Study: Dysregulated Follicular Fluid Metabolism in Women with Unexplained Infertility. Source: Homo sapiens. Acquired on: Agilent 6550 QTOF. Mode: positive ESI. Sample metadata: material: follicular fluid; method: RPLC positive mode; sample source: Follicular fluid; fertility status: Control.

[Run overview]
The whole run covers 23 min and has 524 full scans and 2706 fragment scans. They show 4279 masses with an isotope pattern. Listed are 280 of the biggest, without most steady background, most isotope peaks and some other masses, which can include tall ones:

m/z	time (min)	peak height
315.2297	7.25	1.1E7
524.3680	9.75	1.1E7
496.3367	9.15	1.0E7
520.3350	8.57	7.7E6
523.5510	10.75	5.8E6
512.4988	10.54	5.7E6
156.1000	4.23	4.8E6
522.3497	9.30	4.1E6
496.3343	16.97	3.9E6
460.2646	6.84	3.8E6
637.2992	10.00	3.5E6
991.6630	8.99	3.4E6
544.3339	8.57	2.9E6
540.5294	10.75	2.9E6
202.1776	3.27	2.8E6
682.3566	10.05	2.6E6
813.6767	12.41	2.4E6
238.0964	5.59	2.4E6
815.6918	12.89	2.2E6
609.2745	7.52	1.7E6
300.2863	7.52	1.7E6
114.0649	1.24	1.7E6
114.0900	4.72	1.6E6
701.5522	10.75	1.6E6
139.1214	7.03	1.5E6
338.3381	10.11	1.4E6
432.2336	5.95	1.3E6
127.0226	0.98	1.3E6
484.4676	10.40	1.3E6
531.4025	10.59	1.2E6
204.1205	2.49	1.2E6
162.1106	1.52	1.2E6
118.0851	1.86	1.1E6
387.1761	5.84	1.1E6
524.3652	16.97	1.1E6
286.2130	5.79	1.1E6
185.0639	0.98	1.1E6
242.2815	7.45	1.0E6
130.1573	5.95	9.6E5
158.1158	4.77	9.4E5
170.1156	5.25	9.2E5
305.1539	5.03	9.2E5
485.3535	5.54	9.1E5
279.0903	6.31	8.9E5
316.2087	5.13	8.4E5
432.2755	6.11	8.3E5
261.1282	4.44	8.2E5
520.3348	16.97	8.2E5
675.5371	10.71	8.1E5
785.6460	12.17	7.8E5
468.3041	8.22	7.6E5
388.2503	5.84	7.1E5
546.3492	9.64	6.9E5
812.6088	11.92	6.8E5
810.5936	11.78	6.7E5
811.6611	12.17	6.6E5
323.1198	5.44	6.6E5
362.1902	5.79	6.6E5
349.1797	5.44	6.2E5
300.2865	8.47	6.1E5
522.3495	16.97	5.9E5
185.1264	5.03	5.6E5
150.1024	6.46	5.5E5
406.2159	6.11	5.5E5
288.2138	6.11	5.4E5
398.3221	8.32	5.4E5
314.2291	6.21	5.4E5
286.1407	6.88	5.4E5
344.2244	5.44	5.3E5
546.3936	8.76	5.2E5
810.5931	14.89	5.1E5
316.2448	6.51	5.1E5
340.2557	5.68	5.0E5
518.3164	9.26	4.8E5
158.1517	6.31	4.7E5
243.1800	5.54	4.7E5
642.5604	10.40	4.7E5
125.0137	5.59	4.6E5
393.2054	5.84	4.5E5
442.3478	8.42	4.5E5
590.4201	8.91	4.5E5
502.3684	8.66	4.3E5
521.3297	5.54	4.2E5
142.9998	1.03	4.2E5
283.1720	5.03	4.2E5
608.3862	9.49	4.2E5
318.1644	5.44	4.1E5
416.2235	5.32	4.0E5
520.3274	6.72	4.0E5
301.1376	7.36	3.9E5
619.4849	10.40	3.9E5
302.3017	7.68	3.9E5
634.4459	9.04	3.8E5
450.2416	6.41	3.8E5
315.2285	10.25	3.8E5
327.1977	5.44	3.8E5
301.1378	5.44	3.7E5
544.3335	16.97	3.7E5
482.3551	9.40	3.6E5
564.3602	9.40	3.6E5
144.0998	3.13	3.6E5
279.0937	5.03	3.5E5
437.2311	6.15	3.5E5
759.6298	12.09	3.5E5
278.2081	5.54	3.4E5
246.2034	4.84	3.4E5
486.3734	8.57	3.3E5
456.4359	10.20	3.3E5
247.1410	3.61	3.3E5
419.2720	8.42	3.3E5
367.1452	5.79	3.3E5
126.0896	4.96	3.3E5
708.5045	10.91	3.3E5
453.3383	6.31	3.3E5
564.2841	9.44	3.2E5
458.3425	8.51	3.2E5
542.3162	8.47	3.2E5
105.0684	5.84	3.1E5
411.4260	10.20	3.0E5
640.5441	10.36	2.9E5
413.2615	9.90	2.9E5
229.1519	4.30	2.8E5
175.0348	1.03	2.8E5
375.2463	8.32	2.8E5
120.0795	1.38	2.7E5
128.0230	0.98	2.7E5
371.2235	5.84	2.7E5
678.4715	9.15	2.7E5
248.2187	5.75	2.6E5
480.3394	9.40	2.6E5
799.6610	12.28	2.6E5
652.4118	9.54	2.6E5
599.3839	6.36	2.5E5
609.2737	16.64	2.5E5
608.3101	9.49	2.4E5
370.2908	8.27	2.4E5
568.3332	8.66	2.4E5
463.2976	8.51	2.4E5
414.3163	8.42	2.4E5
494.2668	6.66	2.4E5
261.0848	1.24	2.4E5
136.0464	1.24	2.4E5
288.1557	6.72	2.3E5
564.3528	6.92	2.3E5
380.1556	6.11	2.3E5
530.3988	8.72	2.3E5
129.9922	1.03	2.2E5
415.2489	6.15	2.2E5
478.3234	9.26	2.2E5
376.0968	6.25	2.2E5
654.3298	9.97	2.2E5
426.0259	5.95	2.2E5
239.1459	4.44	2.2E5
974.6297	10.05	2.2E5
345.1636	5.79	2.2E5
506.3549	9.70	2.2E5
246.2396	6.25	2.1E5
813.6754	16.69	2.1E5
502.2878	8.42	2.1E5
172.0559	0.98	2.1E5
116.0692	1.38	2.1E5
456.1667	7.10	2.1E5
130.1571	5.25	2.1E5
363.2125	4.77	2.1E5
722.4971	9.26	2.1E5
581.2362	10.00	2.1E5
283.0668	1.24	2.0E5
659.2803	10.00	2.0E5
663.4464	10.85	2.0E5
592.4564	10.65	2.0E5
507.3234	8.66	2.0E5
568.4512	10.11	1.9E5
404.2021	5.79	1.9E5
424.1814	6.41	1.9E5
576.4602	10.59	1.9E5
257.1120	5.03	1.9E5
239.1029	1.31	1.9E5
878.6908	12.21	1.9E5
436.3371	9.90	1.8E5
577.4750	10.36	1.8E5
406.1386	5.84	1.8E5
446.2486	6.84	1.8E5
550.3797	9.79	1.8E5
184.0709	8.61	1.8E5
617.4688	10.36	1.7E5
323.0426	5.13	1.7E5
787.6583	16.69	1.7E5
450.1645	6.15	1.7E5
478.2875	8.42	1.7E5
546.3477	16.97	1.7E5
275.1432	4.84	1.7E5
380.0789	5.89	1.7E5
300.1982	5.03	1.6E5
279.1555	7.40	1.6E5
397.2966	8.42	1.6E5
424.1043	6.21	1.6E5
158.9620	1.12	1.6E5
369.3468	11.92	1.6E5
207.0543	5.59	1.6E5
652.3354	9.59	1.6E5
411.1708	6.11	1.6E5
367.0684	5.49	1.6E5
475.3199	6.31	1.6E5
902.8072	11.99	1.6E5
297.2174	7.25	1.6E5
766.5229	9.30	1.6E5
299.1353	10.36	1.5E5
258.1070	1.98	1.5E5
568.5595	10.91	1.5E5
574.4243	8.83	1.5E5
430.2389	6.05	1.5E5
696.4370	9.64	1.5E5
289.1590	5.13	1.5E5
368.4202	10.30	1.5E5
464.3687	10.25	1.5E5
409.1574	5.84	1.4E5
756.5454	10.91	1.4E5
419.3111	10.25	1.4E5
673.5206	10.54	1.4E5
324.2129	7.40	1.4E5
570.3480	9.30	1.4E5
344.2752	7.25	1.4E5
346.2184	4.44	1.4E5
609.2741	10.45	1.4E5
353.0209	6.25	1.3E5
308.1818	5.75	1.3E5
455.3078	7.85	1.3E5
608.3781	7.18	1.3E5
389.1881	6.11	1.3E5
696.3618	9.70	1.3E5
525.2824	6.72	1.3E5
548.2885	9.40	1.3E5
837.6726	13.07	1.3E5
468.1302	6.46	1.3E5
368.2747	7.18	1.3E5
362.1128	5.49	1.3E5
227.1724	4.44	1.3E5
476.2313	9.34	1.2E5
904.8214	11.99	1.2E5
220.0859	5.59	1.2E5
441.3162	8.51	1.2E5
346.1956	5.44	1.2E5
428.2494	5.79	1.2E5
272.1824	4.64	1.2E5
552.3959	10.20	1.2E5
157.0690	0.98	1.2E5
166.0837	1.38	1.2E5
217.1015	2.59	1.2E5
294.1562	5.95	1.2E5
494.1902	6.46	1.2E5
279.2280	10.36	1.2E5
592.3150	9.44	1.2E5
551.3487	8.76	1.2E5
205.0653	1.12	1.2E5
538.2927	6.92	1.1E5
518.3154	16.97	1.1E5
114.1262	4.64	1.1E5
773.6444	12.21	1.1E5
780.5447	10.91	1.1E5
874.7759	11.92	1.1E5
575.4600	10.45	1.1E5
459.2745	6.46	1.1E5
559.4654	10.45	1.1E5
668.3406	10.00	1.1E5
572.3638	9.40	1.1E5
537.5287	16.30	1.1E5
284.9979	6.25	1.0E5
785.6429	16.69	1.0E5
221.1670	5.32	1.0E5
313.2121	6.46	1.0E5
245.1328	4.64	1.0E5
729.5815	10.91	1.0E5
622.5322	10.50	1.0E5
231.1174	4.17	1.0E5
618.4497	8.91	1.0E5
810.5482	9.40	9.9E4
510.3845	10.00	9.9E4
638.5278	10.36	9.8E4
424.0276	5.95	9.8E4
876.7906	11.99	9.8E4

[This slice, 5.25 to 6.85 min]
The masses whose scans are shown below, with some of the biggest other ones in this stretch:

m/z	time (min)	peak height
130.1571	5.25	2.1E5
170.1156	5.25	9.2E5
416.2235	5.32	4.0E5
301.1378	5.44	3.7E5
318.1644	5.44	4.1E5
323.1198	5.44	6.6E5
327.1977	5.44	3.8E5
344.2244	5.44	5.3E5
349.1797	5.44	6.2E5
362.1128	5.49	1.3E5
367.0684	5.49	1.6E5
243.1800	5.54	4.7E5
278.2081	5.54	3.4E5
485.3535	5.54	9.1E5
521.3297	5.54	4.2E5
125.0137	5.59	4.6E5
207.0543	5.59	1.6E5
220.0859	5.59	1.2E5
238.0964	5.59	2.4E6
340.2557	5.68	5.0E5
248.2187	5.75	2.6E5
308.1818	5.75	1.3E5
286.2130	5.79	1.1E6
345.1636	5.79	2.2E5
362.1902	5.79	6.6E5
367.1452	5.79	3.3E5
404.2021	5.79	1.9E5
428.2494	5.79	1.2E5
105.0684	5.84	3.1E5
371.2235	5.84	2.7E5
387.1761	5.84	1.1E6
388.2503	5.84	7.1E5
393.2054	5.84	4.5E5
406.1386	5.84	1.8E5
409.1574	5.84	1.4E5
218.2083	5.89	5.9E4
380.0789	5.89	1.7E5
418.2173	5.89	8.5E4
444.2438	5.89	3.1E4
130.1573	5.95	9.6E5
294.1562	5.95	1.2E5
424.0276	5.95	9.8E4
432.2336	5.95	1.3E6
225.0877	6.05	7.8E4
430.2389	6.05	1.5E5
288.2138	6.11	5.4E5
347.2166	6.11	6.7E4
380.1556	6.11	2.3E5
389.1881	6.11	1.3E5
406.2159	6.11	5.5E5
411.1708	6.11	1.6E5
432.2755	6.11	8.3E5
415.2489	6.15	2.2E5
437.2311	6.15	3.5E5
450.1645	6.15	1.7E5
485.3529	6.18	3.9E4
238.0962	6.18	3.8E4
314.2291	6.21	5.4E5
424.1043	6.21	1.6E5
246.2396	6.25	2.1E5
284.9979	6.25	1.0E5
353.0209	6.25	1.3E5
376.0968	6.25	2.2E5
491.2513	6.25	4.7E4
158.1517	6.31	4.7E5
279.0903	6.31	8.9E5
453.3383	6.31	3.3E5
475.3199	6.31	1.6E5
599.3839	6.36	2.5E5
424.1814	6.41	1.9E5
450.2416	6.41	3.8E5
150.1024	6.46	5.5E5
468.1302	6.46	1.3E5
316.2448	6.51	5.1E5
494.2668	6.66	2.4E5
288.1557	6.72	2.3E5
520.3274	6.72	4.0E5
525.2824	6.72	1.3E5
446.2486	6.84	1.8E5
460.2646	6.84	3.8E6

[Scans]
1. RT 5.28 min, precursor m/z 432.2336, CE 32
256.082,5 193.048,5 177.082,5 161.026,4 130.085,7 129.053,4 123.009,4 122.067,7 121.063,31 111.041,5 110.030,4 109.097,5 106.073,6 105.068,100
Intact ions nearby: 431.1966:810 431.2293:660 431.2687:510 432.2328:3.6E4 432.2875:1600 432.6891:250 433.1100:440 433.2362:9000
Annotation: Ion formula probably C24H34NO6+. The call may need more than this one scan. Much of the strong signal is not assigned to this ion.

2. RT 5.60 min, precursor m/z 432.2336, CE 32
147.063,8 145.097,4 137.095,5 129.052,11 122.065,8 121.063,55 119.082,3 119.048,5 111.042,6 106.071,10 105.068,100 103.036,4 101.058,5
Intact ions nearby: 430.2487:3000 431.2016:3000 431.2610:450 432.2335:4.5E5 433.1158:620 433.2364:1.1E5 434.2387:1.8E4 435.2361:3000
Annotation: C24H34NO6+; most likely C24H30O6 as [M+NH4]+. No structure assigned.
Annotated peaks: m/z 101.058 C5H9O2+; m/z 105.068 C8H9+; m/z 119.048 C8H7O+; m/z 121.063 C8H9O+; m/z 137.095 C9H13O+; m/z 147.063 C6H11O4+

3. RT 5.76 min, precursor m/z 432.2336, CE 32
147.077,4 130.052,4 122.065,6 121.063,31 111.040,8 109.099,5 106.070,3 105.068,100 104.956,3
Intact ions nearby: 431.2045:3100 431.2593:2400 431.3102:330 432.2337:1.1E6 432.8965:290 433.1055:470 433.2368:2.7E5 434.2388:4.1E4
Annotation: C24H34NO6+; most likely C24H30O6 as [M+NH4]+. No structure assigned.
Annotated peaks: m/z 105.068 C8H9+; m/z 121.063 C8H9O+

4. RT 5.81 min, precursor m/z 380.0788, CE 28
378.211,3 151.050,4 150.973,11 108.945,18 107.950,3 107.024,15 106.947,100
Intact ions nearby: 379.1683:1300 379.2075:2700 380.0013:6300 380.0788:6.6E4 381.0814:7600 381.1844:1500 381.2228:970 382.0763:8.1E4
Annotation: Likely inorganic or metal-containing ion.

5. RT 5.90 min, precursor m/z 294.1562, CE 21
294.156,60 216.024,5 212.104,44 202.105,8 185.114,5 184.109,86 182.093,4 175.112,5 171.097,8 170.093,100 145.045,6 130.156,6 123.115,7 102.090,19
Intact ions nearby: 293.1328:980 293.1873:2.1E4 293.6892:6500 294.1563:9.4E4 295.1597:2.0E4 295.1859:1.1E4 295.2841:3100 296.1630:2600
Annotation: Ion formula probably C18H20N3O+. This scan alone may not settle the call. Much of the strong signal is not assigned to this ion.

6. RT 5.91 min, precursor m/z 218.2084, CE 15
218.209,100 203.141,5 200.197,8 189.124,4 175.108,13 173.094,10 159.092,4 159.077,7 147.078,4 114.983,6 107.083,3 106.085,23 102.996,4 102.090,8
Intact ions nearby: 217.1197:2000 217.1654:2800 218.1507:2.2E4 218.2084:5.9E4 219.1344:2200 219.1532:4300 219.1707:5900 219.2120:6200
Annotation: Losses from the precursor: H2O to 200.197. Small ions: 106.085 C4H12NO2+.

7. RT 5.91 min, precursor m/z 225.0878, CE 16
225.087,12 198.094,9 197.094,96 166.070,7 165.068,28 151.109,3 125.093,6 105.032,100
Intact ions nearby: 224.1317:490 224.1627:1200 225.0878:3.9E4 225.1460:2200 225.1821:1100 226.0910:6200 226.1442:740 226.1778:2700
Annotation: Composition C15H13O2+; not identified further.
Annotated peaks: m/z 105.032 C7H5O+; m/z 165.068 C13H9+ (C2H4O2 lost); m/z 197.094 C14H13O+ (CO lost); m/z 225.087 C15H13O2+ (precursor)
Possible structures for C15H14O3 [M+H-H2O]+ (probability): 0.49 methyl 2-hydroxy-2,2-diphenylacetate, COC(=O)C(O)(c1ccccc1)c1ccccc1; 0.51 not listed

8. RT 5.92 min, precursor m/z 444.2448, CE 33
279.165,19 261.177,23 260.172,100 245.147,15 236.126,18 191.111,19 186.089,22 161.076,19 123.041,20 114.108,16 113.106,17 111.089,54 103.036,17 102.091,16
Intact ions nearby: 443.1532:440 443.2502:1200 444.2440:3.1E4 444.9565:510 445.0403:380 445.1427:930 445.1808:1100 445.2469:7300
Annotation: Small ions: 113.106 C6H13N2+, 102.091 C5H12NO+.

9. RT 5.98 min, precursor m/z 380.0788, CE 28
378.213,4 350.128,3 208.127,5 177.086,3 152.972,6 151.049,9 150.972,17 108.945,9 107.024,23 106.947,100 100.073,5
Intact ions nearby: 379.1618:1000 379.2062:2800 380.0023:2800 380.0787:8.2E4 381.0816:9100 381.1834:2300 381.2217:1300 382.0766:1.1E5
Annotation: Likely inorganic or metal-containing ion.

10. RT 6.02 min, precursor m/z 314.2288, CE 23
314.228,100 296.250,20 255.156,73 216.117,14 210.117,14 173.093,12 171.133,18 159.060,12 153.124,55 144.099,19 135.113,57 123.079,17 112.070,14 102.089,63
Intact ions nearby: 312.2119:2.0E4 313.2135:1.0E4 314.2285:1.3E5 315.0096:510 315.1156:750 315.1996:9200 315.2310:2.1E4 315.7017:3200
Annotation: Composition C17H32NO4+; not identified further. This scan alone may not settle the call.

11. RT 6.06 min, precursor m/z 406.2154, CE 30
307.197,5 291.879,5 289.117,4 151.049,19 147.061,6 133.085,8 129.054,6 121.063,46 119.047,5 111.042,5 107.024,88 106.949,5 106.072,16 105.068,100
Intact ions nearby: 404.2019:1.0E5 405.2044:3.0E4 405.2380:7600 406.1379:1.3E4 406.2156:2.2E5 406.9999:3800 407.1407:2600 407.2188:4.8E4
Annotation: Small ions: 133.085 C6H13O3+, 129.054 C6H9O3+, 105.068 C8H9+.

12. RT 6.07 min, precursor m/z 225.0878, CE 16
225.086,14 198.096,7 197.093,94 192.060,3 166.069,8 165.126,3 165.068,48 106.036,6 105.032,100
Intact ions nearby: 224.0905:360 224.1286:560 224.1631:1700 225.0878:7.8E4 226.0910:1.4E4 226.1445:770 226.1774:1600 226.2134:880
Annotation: Candidate ion formulas, none certain: C13H14NaO2+ 0.14. Losses from the precursor: CO to 197.093, C2H4O2 to 165.068.

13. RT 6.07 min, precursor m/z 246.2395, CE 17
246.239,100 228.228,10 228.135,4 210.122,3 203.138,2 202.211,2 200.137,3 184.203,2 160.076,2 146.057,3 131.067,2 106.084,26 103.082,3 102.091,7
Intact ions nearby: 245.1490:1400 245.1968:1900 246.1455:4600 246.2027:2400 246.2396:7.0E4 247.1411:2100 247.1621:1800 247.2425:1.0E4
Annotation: Composition C14H32NO2+; not identified further. This scan alone may not settle the call.
Annotated peaks: m/z 102.091 C5H12NO+; m/z 106.084 C4H12NO2+; m/z 246.239 C14H32NO2+ (precursor)
Possible structures (probability): 0.39 2-[decyl(2-hydroxyethyl)amino]ethanol, CCCCCCCCCCN(CCO)CCO as [M+H]+; 0.07 Myristic acid, CCCCCCCCCCCCCC(=O)O as [M+NH4]+; 0.54 not listed

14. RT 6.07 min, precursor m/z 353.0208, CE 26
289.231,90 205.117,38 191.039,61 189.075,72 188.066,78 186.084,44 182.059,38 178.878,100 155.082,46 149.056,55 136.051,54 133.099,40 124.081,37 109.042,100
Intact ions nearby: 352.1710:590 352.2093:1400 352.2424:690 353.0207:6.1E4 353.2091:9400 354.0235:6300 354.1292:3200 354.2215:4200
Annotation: No confident match or formula.

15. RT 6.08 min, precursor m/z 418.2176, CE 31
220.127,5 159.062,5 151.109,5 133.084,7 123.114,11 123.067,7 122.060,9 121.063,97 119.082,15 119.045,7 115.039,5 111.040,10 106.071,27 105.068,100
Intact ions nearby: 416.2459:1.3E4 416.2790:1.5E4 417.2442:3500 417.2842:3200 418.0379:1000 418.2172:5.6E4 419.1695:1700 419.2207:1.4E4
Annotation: Small ions: 122.060 C7H8NO+, 115.039 C5H7O3+.

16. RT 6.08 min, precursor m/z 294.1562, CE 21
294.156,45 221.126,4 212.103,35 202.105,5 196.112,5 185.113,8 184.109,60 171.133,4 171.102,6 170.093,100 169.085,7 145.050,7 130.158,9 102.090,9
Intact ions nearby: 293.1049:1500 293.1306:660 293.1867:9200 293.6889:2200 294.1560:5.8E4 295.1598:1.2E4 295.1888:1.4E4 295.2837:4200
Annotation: Ion formula probably C18H20N3O+. This scan alone may not settle the call. Much of the strong signal is not assigned to this ion.

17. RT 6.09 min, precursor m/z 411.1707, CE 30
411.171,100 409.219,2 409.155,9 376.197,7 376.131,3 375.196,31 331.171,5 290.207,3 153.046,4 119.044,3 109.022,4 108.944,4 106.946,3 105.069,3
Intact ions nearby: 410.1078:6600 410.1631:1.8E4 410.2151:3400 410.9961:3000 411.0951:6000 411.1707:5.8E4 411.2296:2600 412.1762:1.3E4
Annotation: Ion formula probably C22H29ClFO4+.
Annotated peaks: m/z 105.069 C8H9+; m/z 109.022 C4H7ClF+; m/z 375.196 C22H28FO4+ (HCl lost); m/z 411.171 C22H29ClFO4+ (precursor)

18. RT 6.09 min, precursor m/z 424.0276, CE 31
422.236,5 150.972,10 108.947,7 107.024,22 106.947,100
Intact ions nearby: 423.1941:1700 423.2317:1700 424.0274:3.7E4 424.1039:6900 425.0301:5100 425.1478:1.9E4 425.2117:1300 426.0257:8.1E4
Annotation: Likely inorganic or metal-containing ion.

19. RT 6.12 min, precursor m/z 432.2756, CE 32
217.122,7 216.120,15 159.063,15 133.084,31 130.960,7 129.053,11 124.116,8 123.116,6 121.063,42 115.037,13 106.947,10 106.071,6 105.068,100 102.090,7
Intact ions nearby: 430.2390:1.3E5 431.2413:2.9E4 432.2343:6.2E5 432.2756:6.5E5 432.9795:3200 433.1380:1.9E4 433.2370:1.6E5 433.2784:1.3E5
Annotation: Ion formula probably C18H42NO10+. This ion alone may not settle the call.
Annotated peaks: m/z 105.068 C8H9+; m/z 115.037 C5H7O3+; m/z 121.063 C8H9O+; m/z 123.116 C9H15+; m/z 129.053 C6H9O3+; m/z 216.120 C10H18NO4+

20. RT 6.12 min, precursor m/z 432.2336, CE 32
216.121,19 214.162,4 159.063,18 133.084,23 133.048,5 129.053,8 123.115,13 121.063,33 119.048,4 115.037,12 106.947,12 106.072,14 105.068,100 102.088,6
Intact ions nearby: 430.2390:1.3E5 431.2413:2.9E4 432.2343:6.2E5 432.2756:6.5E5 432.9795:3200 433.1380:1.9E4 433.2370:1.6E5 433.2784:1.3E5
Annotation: C24H34NO6+; most likely C24H30O6 as [M+NH4]+. No structure assigned. This scan alone may not settle the call. The spectrum may be mixed.
Annotated peaks: m/z 105.068 C8H9+; m/z 115.037 C5H7O3+; m/z 119.048 C8H7O+; m/z 121.063 C8H9O+; m/z 123.115 C9H15+; m/z 129.053 C6H9O3+; m/z 133.048 C5H9O4+; m/z 159.063 C7H11O4+; m/z 216.121 C10H18NO4+

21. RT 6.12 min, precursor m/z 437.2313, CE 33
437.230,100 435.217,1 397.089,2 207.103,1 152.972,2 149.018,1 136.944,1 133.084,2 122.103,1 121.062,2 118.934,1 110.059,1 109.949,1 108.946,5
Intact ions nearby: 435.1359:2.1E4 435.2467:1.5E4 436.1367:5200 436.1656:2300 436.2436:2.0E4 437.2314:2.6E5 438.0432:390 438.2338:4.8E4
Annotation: Ion formula probably C18H38NaO10+. This ion alone may not settle the call.

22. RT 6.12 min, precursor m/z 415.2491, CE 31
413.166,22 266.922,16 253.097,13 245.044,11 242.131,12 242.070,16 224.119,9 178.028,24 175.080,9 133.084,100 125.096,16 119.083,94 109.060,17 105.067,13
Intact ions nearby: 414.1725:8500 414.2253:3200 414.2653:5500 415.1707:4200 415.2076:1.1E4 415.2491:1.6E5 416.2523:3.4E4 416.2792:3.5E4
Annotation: Elutes with scan 21, and the two masses fit one molecule, C18H38O10, as [M+Na]+ there and [M+H]+ here. So this ion is probably C18H39O10+.

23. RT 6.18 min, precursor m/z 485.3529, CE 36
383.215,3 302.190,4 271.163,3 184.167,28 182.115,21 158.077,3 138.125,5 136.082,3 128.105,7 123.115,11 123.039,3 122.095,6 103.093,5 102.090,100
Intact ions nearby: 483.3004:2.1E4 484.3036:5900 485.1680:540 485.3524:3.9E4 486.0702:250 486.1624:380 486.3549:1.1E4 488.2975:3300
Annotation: Small ions: 123.115 C9H15+, 122.095 C8H12N+.

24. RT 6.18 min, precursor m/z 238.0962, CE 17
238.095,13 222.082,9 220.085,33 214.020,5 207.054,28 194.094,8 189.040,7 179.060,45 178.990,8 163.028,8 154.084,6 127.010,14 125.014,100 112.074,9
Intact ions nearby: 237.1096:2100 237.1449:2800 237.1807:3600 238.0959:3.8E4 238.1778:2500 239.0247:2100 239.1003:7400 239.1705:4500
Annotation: Composition C13H17ClNO+; not identified further. This scan alone may not settle the call.
Annotated peaks: m/z 125.014 C7H6Cl+; m/z 179.060 C11H12Cl+ (C2H5NO lost); m/z 207.054 C12H12ClO+ (CH5N lost); m/z 238.095 C13H17ClNO+ (precursor)

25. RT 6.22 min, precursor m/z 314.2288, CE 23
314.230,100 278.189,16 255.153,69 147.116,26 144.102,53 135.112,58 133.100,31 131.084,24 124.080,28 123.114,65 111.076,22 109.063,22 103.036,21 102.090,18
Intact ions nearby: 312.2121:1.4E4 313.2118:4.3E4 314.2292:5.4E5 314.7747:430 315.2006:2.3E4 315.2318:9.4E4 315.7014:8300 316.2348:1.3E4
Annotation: Composition C17H32NO4+; not identified further. This scan alone may not settle the call.

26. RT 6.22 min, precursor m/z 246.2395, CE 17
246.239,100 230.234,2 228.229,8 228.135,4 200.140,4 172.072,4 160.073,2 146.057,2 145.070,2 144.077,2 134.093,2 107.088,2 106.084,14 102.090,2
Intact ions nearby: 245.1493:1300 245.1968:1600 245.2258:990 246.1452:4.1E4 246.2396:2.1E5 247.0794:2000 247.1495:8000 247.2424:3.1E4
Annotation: Losses from the precursor: H2O to 228.229. Small ions: 106.084 C4H12NO2+.

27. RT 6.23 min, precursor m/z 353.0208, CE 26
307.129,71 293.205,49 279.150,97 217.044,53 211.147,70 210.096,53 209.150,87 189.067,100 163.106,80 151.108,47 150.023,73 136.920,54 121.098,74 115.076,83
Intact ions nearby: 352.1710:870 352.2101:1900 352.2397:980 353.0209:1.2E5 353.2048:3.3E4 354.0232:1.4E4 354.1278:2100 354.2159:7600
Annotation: Not annotated.

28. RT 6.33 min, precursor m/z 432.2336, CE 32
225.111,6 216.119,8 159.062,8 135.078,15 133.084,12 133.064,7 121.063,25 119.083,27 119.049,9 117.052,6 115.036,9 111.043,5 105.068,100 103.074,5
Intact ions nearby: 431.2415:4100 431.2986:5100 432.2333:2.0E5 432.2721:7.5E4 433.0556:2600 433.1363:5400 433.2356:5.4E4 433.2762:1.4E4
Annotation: C24H34NO6+; most likely C24H30O6 as [M+NH4]+. No structure assigned. This scan alone may not settle the call.
Annotated peaks: m/z 103.074 C5H11O2+; m/z 105.068 C8H9+; m/z 111.043 C6H7O2+; m/z 119.049 C8H7O+; m/z 133.064 C9H9O+; m/z 225.111 C12H17O4+

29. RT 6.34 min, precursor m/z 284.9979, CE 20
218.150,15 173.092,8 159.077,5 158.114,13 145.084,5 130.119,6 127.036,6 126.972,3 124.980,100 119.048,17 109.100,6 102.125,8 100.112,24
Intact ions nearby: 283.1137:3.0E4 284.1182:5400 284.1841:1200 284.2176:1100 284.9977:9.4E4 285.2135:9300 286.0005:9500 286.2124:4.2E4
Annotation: Candidate ion formulas, none certain: C10H9N2O4S2+ 0.11.

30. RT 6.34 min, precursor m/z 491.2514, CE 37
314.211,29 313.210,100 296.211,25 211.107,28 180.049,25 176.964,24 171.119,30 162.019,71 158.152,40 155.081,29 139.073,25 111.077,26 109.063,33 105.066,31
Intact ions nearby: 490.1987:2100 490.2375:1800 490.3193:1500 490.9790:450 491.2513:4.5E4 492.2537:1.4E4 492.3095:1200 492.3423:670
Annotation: No annotation.

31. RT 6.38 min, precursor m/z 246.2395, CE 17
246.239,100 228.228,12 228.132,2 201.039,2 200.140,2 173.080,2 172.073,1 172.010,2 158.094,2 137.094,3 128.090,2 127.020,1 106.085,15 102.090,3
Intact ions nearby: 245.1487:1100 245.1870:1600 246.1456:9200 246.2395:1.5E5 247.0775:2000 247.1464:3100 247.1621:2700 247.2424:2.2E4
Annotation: Composition C14H32NO2+; not identified further. This scan alone may not settle the call.

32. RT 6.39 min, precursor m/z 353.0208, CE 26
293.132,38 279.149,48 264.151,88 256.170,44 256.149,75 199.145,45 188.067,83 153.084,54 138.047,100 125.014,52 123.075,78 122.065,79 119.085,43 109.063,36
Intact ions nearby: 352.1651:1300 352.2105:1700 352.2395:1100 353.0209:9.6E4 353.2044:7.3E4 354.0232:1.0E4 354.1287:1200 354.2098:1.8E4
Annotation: Small ions: 119.085 C9H11+.

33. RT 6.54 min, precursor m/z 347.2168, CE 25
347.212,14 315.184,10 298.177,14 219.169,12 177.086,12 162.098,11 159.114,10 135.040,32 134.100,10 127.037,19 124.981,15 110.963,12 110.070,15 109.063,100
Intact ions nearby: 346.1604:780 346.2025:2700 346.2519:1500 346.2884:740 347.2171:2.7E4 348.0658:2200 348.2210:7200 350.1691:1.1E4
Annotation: Composition C21H31O4+; not identified further. This scan alone may not settle the call.

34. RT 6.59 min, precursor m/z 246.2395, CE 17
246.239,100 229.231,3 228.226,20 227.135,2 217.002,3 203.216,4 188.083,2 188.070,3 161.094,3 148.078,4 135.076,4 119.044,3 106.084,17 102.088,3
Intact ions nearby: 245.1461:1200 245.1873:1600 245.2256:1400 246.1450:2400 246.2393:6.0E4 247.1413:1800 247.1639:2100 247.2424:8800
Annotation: Composition C14H32NO2+; not identified further. This scan alone may not settle the call.

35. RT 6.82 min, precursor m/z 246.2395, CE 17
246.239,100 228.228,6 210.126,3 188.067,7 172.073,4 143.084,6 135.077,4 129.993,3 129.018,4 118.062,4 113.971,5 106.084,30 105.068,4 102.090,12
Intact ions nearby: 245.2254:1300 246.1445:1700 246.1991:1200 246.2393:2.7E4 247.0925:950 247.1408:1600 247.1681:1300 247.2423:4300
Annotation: Losses from the precursor: H2O to 228.228.

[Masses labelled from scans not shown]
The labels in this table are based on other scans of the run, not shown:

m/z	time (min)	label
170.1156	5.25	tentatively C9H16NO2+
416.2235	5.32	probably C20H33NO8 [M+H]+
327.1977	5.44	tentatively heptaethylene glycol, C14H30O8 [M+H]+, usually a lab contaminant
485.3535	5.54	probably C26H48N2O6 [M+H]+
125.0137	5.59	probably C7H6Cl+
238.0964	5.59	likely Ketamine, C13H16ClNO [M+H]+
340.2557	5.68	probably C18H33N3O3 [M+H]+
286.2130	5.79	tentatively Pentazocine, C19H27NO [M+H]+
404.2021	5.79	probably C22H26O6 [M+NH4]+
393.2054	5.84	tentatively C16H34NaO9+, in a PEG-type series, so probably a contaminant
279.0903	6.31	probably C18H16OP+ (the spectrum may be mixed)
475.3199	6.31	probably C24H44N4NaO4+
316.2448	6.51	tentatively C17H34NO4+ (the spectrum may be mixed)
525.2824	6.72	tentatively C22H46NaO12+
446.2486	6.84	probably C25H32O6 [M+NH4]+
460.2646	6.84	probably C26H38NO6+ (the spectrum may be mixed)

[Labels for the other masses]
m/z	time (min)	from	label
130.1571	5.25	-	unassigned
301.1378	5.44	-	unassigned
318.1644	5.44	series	probably an ethoxylated polymer, one of a series with steps of C2H4O
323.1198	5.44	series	probably an ethoxylated polymer, one of a series with steps of C2H4O
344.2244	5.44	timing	probably [M+NH4]+ of the molecule that gives 327.1977 (tentatively heptaethylene glycol), usually a lab contaminant
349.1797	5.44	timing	probably [M+Na]+ of the molecule that gives 327.1977 (tentatively heptaethylene glycol), usually a lab contaminant
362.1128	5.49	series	probably an ethoxylated polymer, one of a series with steps of C2H4O
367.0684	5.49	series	probably an ethoxylated polymer, one of a series with steps of C2H4O
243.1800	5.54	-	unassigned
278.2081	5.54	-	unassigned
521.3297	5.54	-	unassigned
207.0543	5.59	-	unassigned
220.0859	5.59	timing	probably [M+H-H2O]+ of the molecule that gives 238.0964 (likely Ketamine)
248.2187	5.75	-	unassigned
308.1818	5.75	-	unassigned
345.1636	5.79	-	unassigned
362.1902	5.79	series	probably an ethoxylated polymer, one of a series with steps of C2H4O
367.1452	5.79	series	probably an ethoxylated polymer, one of a series with steps of C2H4O
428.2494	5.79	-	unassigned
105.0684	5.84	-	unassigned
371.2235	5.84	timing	probably [M+H]+ of the molecule that gives 393.2054 (tentatively C16H34O9), in a PEG-type series, so probably a contaminant
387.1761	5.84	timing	probably [M+H]+ of the molecule that gives 404.2021 (C22H26O6)
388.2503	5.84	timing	probably [M+NH4]+ of the molecule that gives 393.2054 (tentatively C16H34O9), in a PEG-type series, so probably a contaminant
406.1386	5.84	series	probably an ethoxylated polymer, one of a series with steps of C2H4O
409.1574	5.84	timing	probably [M+Na]+ of the molecule that gives 404.2021 (C22H26O6)
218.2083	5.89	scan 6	unassigned
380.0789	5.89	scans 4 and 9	probably an inorganic or metal-containing ion, in a PEG-type series, so probably a contaminant
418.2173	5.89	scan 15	unassigned
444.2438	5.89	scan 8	unassigned
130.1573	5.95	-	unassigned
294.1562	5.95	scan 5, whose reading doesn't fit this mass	unassigned
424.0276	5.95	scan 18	probably an inorganic or metal-containing ion, in a PEG-type series, so probably a contaminant
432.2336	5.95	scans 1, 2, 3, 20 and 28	probably C24H30O6 [M+NH4]+
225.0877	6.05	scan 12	unassigned
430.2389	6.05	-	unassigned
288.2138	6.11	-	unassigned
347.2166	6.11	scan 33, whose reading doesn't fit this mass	unassigned
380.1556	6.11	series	probably an ethoxylated polymer, one of a series with steps of C2H4O
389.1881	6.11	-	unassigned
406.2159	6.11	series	probably an ethoxylated polymer, one of a series with steps of C2H4O
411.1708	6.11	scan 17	tentatively C22H29ClFO4+, in a PEG-type series, so probably a contaminant
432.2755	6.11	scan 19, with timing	probably [M+NH4]+ of the molecule that gives 437.2311 (tentatively C18H38O10), in a PEG-type series, so probably a contaminant
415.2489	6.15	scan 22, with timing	probably [M+H]+ of the molecule that gives 437.2311 (tentatively C18H38O10), in a PEG-type series, so probably a contaminant
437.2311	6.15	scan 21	tentatively C18H38NaO10+, which with 415.2489 and 432.2755 fits [M+Na]+ of C18H38O10, in a PEG-type series, so probably a contaminant
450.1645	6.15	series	probably an ethoxylated polymer, one of a series with steps of C2H4O
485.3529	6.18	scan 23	unassigned
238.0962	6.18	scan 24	probably C13H17ClNO+
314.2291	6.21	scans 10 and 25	probably C17H32NO4+
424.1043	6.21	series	probably an ethoxylated polymer, one of a series with steps of C2H4O
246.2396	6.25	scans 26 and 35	unassigned
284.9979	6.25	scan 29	unassigned
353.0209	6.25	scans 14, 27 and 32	unassigned
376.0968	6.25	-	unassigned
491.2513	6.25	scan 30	unassigned
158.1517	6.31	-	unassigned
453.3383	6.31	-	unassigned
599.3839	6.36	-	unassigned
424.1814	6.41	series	probably an ethoxylated polymer, one of a series with steps of C2H4O
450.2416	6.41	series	probably an ethoxylated polymer, one of a series with steps of C2H4O
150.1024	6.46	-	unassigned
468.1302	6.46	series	probably an ethoxylated polymer, one of a series with steps of C2H4O
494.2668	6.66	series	probably an ethoxylated polymer, one of a series with steps of C2H4O
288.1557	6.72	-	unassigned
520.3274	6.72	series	probably an ethoxylated polymer, one of a series with steps of C2H4O

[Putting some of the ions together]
- At 5.44 min, 3 masses probably come from one molecule, tentatively heptaethylene glycol (C14H30O8), usually a lab contaminant: 327.1977 [M+H]+, 349.1797 [M+Na]+ and 344.2244 [M+NH4]+.
- At 5.59 min, 2 masses probably come from one molecule, likely Ketamine (C13H16ClNO): 238.0964 [M+H]+ and 220.0859 [M+H-H2O]+.
- At 5.79 min, 3 masses probably come from one molecule, C22H26O6: 404.2021 [M+NH4]+, 387.1761 [M+H]+ and 409.1574 [M+Na]+.
- At 5.84 min, 3 masses probably come from one molecule, C16H34O9, in a PEG-type series, so probably a contaminant: 393.2054 [M+Na]+, 371.2235 [M+H]+ and 388.2503 [M+NH4]+.
- At 6.15 min, 3 masses probably come from one molecule, C18H38O10, in a PEG-type series, so probably a contaminant: 437.2311 [M+Na]+, 415.2489 [M+H]+ and 432.2755 [M+NH4]+.